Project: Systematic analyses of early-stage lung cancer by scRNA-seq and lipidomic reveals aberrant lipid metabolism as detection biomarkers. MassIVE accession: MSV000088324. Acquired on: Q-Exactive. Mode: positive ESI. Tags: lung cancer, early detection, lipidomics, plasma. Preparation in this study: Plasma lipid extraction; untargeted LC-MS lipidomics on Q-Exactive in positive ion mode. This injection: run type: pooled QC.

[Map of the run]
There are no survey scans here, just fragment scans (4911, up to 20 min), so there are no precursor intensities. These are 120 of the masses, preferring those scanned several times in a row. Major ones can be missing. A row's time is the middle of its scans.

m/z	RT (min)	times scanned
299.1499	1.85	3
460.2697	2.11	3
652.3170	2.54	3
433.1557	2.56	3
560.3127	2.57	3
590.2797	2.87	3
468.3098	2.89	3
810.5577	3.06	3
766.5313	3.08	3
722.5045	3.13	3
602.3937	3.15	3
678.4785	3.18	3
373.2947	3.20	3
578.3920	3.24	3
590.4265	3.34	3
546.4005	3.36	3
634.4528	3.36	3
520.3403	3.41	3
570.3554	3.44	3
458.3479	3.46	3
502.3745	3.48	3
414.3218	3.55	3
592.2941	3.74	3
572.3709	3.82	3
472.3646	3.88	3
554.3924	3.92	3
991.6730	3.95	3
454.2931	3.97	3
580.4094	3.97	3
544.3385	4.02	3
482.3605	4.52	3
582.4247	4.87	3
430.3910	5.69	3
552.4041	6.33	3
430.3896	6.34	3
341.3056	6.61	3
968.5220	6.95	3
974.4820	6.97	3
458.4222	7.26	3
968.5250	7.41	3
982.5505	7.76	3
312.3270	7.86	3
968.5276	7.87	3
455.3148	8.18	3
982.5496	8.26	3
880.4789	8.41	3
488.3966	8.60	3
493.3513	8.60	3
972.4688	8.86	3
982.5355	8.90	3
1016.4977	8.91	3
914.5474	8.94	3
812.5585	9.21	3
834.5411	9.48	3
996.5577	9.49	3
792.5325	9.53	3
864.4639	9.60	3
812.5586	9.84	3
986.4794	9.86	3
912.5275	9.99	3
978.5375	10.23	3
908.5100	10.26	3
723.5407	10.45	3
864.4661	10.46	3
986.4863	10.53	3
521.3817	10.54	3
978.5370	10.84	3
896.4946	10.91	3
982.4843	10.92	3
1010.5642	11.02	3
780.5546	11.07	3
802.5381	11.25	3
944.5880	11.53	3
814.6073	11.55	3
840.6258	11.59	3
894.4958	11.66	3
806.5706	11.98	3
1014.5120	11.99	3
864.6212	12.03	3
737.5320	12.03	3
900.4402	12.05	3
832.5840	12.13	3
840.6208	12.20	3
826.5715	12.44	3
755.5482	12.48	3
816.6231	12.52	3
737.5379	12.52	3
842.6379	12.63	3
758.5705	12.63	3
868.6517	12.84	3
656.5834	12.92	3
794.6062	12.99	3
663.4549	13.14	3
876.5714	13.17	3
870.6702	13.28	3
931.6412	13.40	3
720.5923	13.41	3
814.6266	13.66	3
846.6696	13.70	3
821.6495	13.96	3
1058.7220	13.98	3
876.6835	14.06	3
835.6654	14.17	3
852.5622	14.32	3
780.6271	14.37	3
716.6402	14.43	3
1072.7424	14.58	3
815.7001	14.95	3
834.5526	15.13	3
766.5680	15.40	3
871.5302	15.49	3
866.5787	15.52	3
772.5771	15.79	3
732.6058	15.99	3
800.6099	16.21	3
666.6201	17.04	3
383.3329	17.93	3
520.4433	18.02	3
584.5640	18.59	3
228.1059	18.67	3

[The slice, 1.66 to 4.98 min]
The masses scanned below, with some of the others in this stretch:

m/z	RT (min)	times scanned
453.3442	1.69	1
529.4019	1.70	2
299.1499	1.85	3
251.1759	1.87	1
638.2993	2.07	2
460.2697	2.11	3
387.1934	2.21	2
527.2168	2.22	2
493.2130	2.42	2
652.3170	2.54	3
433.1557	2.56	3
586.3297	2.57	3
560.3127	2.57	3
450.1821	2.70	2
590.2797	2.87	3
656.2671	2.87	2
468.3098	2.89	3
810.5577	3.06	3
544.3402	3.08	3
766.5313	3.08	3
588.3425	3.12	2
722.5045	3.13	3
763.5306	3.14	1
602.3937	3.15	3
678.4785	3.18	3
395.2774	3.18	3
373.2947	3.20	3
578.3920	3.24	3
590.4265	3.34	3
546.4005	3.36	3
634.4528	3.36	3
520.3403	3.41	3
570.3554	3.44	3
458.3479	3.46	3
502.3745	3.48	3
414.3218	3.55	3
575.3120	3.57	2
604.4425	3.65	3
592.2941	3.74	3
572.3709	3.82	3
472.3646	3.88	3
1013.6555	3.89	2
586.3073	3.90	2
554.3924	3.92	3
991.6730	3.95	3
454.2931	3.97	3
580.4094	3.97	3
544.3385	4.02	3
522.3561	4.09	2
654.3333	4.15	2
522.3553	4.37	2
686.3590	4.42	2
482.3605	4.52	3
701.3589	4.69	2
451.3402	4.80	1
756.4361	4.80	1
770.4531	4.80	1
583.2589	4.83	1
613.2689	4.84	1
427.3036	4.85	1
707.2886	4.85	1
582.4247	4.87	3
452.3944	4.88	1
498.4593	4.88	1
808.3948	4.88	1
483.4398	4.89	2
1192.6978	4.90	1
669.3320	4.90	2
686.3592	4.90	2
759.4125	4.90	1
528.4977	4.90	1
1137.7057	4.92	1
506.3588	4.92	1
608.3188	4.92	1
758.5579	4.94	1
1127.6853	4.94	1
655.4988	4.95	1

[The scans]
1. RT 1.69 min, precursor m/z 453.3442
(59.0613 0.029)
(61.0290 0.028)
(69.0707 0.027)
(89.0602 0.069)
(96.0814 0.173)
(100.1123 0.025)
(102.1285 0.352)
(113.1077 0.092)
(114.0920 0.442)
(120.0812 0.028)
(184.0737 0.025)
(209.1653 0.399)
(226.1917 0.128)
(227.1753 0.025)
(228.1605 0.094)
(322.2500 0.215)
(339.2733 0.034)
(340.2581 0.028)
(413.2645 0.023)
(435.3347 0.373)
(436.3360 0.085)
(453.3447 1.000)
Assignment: The ion is C24H45N4O4+.
Peak assignments:
  453.3447 = C24H45N4O4+ precursor
  435.3347 = C24H43N4O3+ loss of H2O
  322.2500 = C18H32N3O2+
  228.1605 = C12H22NO3+
  227.1753 = C12H23N2O2+
  226.1917 = C12H24N3O+
  209.1653 = C12H21N2O+
  120.0812 = C8H10N+
  114.0920 = C6H12NO+
  113.1077 = C6H13N2+
  102.1285 = C6H16N+
  100.1123 = C6H14N+
  96.0814 = C6H10N+
  69.0707 = C5H9+
  61.0290 = C2H5O2+
  59.0613 = C2H7N2+

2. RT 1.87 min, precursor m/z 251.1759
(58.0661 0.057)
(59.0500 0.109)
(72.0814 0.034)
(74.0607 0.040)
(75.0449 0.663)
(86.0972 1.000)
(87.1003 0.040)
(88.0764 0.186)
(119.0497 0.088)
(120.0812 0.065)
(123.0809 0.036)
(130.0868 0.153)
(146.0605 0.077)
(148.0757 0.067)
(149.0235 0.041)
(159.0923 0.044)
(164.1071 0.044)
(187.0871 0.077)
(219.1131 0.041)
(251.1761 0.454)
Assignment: Likely formula C14H22N2O2 ([M+H]+, ion C14H23N2O2+).
Peak assignments:
  251.1761 = C14H23N2O2+ precursor
  164.1071 = C10H14NO+ loss of C4H9NO
  148.0757 = C9H10NO+
  130.0868 = C6H12NO2+
  120.0812 = C8H10N+
  119.0497 = C8H7O+
  88.0764 = C4H10NO+
  86.0972 = C5H12N+
  75.0449 = C3H7O2+
  74.0607 = C3H8NO+
  59.0500 = C3H7O+
  58.0661 = C3H8N+

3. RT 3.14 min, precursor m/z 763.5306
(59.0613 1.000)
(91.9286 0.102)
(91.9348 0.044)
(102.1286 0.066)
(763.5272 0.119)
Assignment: The ion is C39H75N2O12+. This ion alone may not settle the call.
Peak assignments:
  102.1286 = C6H16N+
  59.0613 = C2H7N2+

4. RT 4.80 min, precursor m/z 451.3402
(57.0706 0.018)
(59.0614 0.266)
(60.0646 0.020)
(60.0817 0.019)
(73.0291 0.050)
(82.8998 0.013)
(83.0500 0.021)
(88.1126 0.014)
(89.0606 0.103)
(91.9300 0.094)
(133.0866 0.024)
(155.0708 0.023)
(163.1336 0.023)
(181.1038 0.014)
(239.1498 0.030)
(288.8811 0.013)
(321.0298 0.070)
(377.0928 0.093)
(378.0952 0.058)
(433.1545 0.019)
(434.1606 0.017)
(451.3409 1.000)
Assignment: Small ions: 163.1336 C8H19O3+, 89.0606 C4H9O2+, 88.1126 C5H14N+, 73.0291 C3H5O2+, 60.0817 C3H10N+, 59.0614 C2H7N2+, 57.0706 C4H9+. Formula: undetermined. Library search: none.

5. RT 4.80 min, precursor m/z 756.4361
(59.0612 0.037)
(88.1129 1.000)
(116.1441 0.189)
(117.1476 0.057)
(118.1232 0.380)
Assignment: Small ions: 118.1232 C6H16NO+, 116.1441 C7H18N+, 88.1129 C5H14N+. Formula candidates: C35H66NO16+ 0.24. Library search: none.

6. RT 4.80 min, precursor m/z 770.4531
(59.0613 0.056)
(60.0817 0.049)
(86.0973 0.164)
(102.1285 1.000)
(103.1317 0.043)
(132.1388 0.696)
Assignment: Small ions: 132.1388 C7H18NO+, 102.1285 C6H16N+, 86.0973 C5H12N+, 59.0613 C2H7N2+. Formula: undetermined. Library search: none.

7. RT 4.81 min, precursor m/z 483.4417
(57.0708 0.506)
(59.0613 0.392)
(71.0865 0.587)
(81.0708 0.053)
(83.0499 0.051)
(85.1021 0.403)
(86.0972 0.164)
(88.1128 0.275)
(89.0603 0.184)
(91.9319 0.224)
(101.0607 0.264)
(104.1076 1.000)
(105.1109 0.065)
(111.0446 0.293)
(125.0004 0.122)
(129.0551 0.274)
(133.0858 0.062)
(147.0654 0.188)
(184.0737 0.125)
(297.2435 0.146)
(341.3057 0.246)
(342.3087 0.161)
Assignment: Small ions: 104.1076 C5H14NO+, 89.0603 C4H9O2+, 88.1128 C5H14N+, 86.0972 C5H12N+, 85.1021 C6H13+, 81.0708 C6H9+, 71.0865 C5H11+, 59.0613 C2H7N2+, 57.0708 C4H9+. Formula: undetermined. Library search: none.

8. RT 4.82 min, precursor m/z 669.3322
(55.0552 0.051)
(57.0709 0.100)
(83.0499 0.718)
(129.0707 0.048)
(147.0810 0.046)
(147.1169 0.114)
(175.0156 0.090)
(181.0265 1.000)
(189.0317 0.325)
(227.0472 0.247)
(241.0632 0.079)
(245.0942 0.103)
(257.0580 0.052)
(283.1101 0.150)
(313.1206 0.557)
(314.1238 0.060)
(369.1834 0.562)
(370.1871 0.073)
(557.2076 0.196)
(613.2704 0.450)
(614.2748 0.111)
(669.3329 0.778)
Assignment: Likely formula C34H54O9P2 ([M+H]+, ion C34H55O9P2+).
Peak assignments:
  669.3329 = C34H55O9P2+ precursor
  613.2704 = C30H47O9P2+ loss of C4H8
  557.2076 = C26H39O9P2+
  369.1834 = C19H30O5P+
  313.1206 = C15H22O5P+
  283.1101 = C14H20O4P+
  257.0580 = C11H14O5P+
  245.0942 = C11H18O4P+
  241.0632 = C11H14O4P+
  227.0472 = C10H12O4P+
  189.0317 = C7H10O4P+
  181.0265 = C5H10O5P+
  175.0156 = C6H8O4P+
  147.1169 = C11H15+
  147.0810 = C10H11O+
  129.0707 = C10H9+
  83.0499 = C5H7O+
  57.0709 = C4H9+
  55.0552 = C4H7+
Structure candidates for C34H54O9P2 [M+H]+, most likely first:
  19% COP(=O)(OCC1(CO)COP(=O)(Oc2ccc(C(C)(C)C)cc2C(C)(C)C)OC1)Oc1ccc(C(C)(C)C)cc1C(C)(C)C (in silico)
  81% something else

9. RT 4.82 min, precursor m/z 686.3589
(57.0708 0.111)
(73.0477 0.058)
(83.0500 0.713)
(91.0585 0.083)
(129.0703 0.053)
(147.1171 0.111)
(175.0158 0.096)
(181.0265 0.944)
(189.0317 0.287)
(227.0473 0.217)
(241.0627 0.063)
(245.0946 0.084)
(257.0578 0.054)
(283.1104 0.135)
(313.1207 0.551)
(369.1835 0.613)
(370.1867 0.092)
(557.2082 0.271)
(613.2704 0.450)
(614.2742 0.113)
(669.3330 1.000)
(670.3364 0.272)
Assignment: Appears at about the same time as scan 8, and together they fit one molecule, C34H54O9P2, as [M+H]+ there and [M+NH4]+ here. So this ion is probably C34H58NO9P2+.
Peak assignments:
  669.3330 = C34H55O9P2+ loss of NH3
  613.2704 = C30H47O9P2+ loss of C4H11N
  557.2082 = C26H39O9P2+
  369.1835 = C19H30O5P+
  313.1207 = C15H22O5P+
  283.1104 = C14H20O4P+
  257.0578 = C11H14O5P+
  245.0946 = C11H18O4P+
  241.0627 = C11H14O4P+
  227.0473 = C10H12O4P+
  189.0317 = C7H10O4P+
  181.0265 = C5H10O5P+
  175.0158 = C6H8O4P+
  147.1171 = C11H15+
  129.0703 = C10H9+
  83.0500 = C5H7O+
  57.0708 = C4H9+

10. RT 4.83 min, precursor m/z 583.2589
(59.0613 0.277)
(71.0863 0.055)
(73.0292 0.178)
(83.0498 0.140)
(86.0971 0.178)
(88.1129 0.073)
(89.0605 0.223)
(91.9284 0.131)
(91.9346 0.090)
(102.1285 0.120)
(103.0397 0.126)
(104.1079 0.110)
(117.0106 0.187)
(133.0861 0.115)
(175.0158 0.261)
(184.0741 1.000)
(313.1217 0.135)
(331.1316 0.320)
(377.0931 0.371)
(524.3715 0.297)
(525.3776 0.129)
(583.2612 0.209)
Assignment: Small ions: 104.1079 C5H14NO+, 103.0397 C4H7O3+, 102.1285 C6H16N+, 89.0605 C4H9O2+, 88.1129 C5H14N+, 86.0971 C5H12N+, 73.0292 C3H5O2+, 71.0863 C5H11+, 59.0613 C2H7N2+. Formula: undetermined. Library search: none.

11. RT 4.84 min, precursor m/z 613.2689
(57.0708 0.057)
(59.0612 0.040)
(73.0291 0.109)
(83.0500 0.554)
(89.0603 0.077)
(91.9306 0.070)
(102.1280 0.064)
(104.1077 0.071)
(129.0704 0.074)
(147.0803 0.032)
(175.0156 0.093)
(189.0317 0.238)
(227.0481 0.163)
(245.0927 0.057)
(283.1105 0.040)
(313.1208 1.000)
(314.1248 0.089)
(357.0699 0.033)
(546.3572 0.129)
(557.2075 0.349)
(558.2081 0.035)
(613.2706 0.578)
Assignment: Losses from the precursor: C4H8 to 557.2075. Small ions: 129.0704 C10H9+, 104.1077 C5H14NO+, 102.1280 C6H16N+, 89.0603 C4H9O2+, 73.0291 C3H5O2+, 57.0708 C4H9+. Formula: undetermined. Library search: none.

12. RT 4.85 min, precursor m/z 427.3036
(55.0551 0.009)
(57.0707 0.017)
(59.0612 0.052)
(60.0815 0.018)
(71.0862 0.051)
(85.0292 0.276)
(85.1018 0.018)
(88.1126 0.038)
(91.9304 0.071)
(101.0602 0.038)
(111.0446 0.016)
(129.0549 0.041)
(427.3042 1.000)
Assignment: Likely formula C22H44O6 ([M+Na]+, ion C22H44NaO6+). Likely class: Glycerolipids. This ion alone may not settle the call.
Peak assignments:
  427.3042 = C22H44NaO6+ precursor
  129.0549 = C6H9O3+
  111.0446 = C6H7O2+
  101.0602 = C5H9O2+
  85.1018 = C6H13+
  85.0292 = C4H5O2+
  71.0862 = C5H11+
  57.0707 = C4H9+

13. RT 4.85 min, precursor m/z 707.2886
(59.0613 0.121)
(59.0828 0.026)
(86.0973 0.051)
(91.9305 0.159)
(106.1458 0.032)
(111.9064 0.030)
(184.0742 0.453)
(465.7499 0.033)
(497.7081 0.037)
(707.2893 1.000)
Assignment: Comes out with scan 8, and together they fit one molecule, C34H54O9P2, as [M+H]+ there and [M+K]+ here. From this scan alone: Small ions: 86.0973 C5H12N+, 59.0613 C2H7N2+. Formula: undetermined. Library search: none.

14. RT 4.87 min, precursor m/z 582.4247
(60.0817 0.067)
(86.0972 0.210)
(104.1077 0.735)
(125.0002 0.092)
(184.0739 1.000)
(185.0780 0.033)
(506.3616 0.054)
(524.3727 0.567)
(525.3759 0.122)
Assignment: Small ions: 104.1077 C5H14NO+, 86.0972 C5H12N+, 60.0817 C3H10N+. Formula: undetermined. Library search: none.

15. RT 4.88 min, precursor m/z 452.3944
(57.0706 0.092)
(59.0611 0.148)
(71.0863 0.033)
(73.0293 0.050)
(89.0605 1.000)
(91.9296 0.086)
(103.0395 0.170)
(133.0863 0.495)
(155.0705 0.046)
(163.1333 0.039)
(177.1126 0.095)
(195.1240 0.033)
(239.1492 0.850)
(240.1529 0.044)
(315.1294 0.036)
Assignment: Likely CCCCCCCCCCCCCCOCCOCCOCCOCCOCCO or a close isomer (C24H50O6, [M+NH4]+).
Peak assignments:
  239.1492 = C10H23O6+
  155.0705 = C8H11O3+
  103.0395 = C4H7O3+
  73.0293 = C3H5O2+
  57.0706 = C4H9+

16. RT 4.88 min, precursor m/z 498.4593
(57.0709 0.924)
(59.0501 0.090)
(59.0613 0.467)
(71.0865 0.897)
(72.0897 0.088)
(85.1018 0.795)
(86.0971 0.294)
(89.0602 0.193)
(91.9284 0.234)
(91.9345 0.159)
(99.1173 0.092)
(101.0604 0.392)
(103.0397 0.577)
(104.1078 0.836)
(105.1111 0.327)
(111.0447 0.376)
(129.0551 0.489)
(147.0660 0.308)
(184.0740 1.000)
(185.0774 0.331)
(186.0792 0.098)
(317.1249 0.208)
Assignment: Small ions: 104.1078 C5H14NO+, 103.0397 C4H7O3+, 99.1173 C7H15+, 89.0602 C4H9O2+, 86.0971 C5H12N+, 85.1018 C6H13+, 71.0865 C5H11+, 59.0613 C2H7N2+, 59.0501 C3H7O+, 57.0709 C4H9+. Formula: undetermined. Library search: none.

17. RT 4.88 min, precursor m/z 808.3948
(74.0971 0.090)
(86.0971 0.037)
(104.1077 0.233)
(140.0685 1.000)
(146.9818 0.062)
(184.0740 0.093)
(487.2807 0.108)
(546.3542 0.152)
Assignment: Small ions: 104.1077 C5H14NO+, 74.0971 C4H12N+. Formula: undetermined. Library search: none.

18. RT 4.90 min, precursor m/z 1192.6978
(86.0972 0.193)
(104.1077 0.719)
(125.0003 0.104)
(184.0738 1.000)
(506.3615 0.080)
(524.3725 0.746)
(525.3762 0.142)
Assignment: Small ions: 104.1077 C5H14NO+, 86.0972 C5H12N+. Formula: undetermined. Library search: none.

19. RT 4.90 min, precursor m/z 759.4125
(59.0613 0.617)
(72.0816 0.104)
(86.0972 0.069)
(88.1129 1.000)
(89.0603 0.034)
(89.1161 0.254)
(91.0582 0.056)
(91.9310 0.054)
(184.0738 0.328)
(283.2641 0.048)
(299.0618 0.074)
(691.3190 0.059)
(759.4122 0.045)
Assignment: Small ions: 88.1129 C5H14N+, 86.0972 C5H12N+, 72.0816 C4H10N+, 59.0613 C2H7N2+. Formula: undetermined. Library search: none.

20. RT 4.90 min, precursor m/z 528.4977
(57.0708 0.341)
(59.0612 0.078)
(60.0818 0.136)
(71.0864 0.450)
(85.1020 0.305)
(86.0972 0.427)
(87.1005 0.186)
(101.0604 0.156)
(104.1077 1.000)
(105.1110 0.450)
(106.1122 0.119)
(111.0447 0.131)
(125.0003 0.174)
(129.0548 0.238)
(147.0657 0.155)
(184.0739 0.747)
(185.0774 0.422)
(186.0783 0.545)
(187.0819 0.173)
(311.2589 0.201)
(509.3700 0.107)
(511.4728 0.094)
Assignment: Small ions: 104.1077 C5H14NO+, 86.0972 C5H12N+, 85.1020 C6H13+, 71.0864 C5H11+, 60.0818 C3H10N+, 59.0612 C2H7N2+, 57.0708 C4H9+. Formula: undetermined. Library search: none.

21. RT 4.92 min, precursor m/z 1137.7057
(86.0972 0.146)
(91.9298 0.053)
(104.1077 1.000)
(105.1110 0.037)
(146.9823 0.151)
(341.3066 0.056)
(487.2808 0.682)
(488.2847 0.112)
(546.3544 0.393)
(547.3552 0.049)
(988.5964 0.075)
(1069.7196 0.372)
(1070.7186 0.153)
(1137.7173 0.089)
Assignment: Small ions: 104.1077 C5H14NO+, 86.0972 C5H12N+. Formula: undetermined. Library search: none.

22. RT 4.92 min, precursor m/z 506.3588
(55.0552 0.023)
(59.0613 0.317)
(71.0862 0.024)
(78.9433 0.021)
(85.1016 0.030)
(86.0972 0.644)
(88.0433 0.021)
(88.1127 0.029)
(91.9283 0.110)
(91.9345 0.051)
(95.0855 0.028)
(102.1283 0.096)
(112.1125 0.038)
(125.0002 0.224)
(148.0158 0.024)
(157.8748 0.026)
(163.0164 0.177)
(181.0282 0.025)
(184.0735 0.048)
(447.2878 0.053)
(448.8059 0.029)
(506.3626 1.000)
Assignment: Ion formula probably C26H53NO6P+.
Peak assignments:
  506.3626 = C26H53NO6P+ precursor
  447.2878 = C23H44O6P+ loss of C3H9N
  163.0164 = C5H8O4P+
  125.0002 = C2H6O4P+
  112.1125 = C7H14N+
  102.1283 = C6H16N+
  95.0855 = C7H11+
  88.1127 = C5H14N+
  86.0972 = C5H12N+
  85.1016 = C6H13+

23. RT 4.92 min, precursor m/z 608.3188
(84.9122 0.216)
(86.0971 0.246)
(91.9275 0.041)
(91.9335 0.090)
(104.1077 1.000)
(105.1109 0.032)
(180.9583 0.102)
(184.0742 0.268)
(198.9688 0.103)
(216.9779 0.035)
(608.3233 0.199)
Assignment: Ion formula probably C28H51NO11P+.
Peak assignments:
  608.3233 = C28H51NO11P+ precursor
  104.1077 = C5H14NO+
  86.0971 = C5H12N+
Structure candidates for C28H50NO11P [M+H]+, most likely first:
  27% 2-(prostaglandin G2)-glycero-3-phosphocholine, CCCCCC(C=CC1C2CC(OO2)C1CC=CCCCC(=O)OC(CO)COP(=O)([O-])OCC[N+](C)(C)C)OO
  73% something else

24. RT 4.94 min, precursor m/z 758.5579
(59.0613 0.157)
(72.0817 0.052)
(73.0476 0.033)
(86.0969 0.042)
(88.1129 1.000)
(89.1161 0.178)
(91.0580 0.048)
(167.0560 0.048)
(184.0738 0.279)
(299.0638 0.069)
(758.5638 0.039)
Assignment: Small ions: 88.1129 C5H14N+, 72.0817 C4H10N+, 59.0613 C2H7N2+. Formula: undetermined. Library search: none.

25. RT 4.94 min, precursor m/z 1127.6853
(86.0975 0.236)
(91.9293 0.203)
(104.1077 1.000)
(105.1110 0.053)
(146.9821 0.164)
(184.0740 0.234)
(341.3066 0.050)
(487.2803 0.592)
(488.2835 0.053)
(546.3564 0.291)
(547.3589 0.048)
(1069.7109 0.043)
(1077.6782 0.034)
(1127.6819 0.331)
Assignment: Small ions: 104.1077 C5H14NO+, 86.0975 C5H12N+. Formula: undetermined. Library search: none.

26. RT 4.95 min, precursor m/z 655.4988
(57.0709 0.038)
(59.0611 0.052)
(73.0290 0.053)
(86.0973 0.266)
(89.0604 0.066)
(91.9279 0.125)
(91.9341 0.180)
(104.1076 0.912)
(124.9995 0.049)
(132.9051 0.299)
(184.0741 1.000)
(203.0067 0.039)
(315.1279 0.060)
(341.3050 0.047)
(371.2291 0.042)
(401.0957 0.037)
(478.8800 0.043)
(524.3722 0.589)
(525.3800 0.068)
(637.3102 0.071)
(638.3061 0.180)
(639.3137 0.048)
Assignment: Small ions: 104.1076 C5H14NO+, 89.0604 C4H9O2+, 86.0973 C5H12N+, 73.0290 C3H5O2+, 59.0611 C2H7N2+. Formula: undetermined. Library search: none.

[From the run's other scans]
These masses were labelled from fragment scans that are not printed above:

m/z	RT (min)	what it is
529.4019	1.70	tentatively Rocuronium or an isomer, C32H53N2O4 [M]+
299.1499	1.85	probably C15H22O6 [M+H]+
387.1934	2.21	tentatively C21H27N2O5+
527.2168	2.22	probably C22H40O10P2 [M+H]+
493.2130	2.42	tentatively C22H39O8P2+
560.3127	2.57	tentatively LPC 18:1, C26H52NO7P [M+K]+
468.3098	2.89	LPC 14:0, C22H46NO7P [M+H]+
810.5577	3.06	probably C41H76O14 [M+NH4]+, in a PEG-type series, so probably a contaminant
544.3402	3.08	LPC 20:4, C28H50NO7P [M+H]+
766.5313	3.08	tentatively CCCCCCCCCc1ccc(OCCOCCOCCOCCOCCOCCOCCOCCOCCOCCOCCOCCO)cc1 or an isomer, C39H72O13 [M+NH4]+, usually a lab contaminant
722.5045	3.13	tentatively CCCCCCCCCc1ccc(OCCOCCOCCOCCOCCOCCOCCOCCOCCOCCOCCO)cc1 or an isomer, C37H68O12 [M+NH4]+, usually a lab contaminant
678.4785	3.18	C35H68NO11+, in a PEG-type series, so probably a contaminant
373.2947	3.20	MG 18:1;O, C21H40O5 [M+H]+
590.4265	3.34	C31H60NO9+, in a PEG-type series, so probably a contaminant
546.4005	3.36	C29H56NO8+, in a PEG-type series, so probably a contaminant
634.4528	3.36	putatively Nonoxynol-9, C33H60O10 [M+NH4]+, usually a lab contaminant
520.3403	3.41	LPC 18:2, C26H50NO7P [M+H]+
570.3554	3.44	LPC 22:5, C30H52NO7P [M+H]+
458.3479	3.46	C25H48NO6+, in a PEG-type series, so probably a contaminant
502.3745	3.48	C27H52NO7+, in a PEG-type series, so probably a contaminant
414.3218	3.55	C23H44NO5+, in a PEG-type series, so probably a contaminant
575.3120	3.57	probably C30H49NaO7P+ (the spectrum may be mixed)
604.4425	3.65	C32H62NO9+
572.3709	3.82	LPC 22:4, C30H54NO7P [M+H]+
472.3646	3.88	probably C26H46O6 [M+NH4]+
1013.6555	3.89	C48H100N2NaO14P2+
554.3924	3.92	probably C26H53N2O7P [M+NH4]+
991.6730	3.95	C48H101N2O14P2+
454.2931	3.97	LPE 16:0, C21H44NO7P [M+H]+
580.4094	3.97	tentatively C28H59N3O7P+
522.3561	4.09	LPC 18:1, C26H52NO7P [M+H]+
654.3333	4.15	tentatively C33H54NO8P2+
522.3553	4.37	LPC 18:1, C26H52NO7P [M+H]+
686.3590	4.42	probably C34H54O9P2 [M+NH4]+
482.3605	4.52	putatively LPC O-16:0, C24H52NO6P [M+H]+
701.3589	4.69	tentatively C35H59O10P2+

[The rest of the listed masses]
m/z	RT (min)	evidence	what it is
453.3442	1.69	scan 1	C24H45N4O4+
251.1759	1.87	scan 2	probably C14H22N2O2 [M+H]+
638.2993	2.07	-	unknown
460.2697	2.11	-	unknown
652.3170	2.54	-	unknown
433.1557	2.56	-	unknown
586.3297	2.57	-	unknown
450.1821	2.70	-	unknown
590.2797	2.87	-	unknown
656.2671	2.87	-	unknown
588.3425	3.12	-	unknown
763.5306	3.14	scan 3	probably C39H75N2O12+
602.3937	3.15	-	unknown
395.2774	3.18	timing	probably [M+Na]+ of the molecule that gives 373.2947 (MG 18:1;O)
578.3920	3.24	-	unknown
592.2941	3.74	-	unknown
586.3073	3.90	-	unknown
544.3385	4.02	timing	probably [M+Na]+ of the molecule that gives 522.3561 (LPC 18:1)
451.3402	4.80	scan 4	unknown
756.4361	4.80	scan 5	unknown
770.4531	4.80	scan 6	unknown
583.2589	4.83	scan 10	unknown
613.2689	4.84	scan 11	unknown
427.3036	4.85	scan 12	probably C22H44O6 [M+Na]+
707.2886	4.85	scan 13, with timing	probably [M+K]+ of the molecule that gives 669.3320 (C34H54O9P2)
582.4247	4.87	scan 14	unknown
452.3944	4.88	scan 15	likely CCCCCCCCCCCCCCOCCOCCOCCOCCOCCO or an isomer, C24H50O6 [M+NH4]+, usually a lab contaminant
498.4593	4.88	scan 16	unknown
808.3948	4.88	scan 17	unknown
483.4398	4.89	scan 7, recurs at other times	unknown (perhaps background, or a peak's tail)
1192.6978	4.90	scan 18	unknown
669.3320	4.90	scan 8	probably C34H54O9P2 [M+H]+
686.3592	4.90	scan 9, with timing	probably [M+NH4]+ of the molecule that gives 669.3320 (C34H54O9P2)
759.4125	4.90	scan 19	unknown
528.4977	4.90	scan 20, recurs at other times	unknown (perhaps background, or a peak's tail)
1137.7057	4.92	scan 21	unknown
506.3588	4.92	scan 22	tentatively C26H53NO6P+
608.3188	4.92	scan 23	tentatively C28H51NO11P+
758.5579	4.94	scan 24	unknown
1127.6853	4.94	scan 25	unknown
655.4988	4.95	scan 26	unknown

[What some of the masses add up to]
- At 3.20 min, 2 masses probably come from one molecule, MG 18:1;O (C21H40O5): 373.2947 [M+H]+ and 395.2774 [M+Na]+.
- At 4.09 min, 2 masses probably come from one molecule, LPC 18:1 (C26H52NO7P): 522.3561 [M+H]+ and 544.3385 [M+Na]+.
- At 4.90 min, 3 masses probably come from one molecule, C34H54O9P2: 669.3320 [M+H]+, 686.3592 [M+NH4]+ and 707.2886 [M+K]+.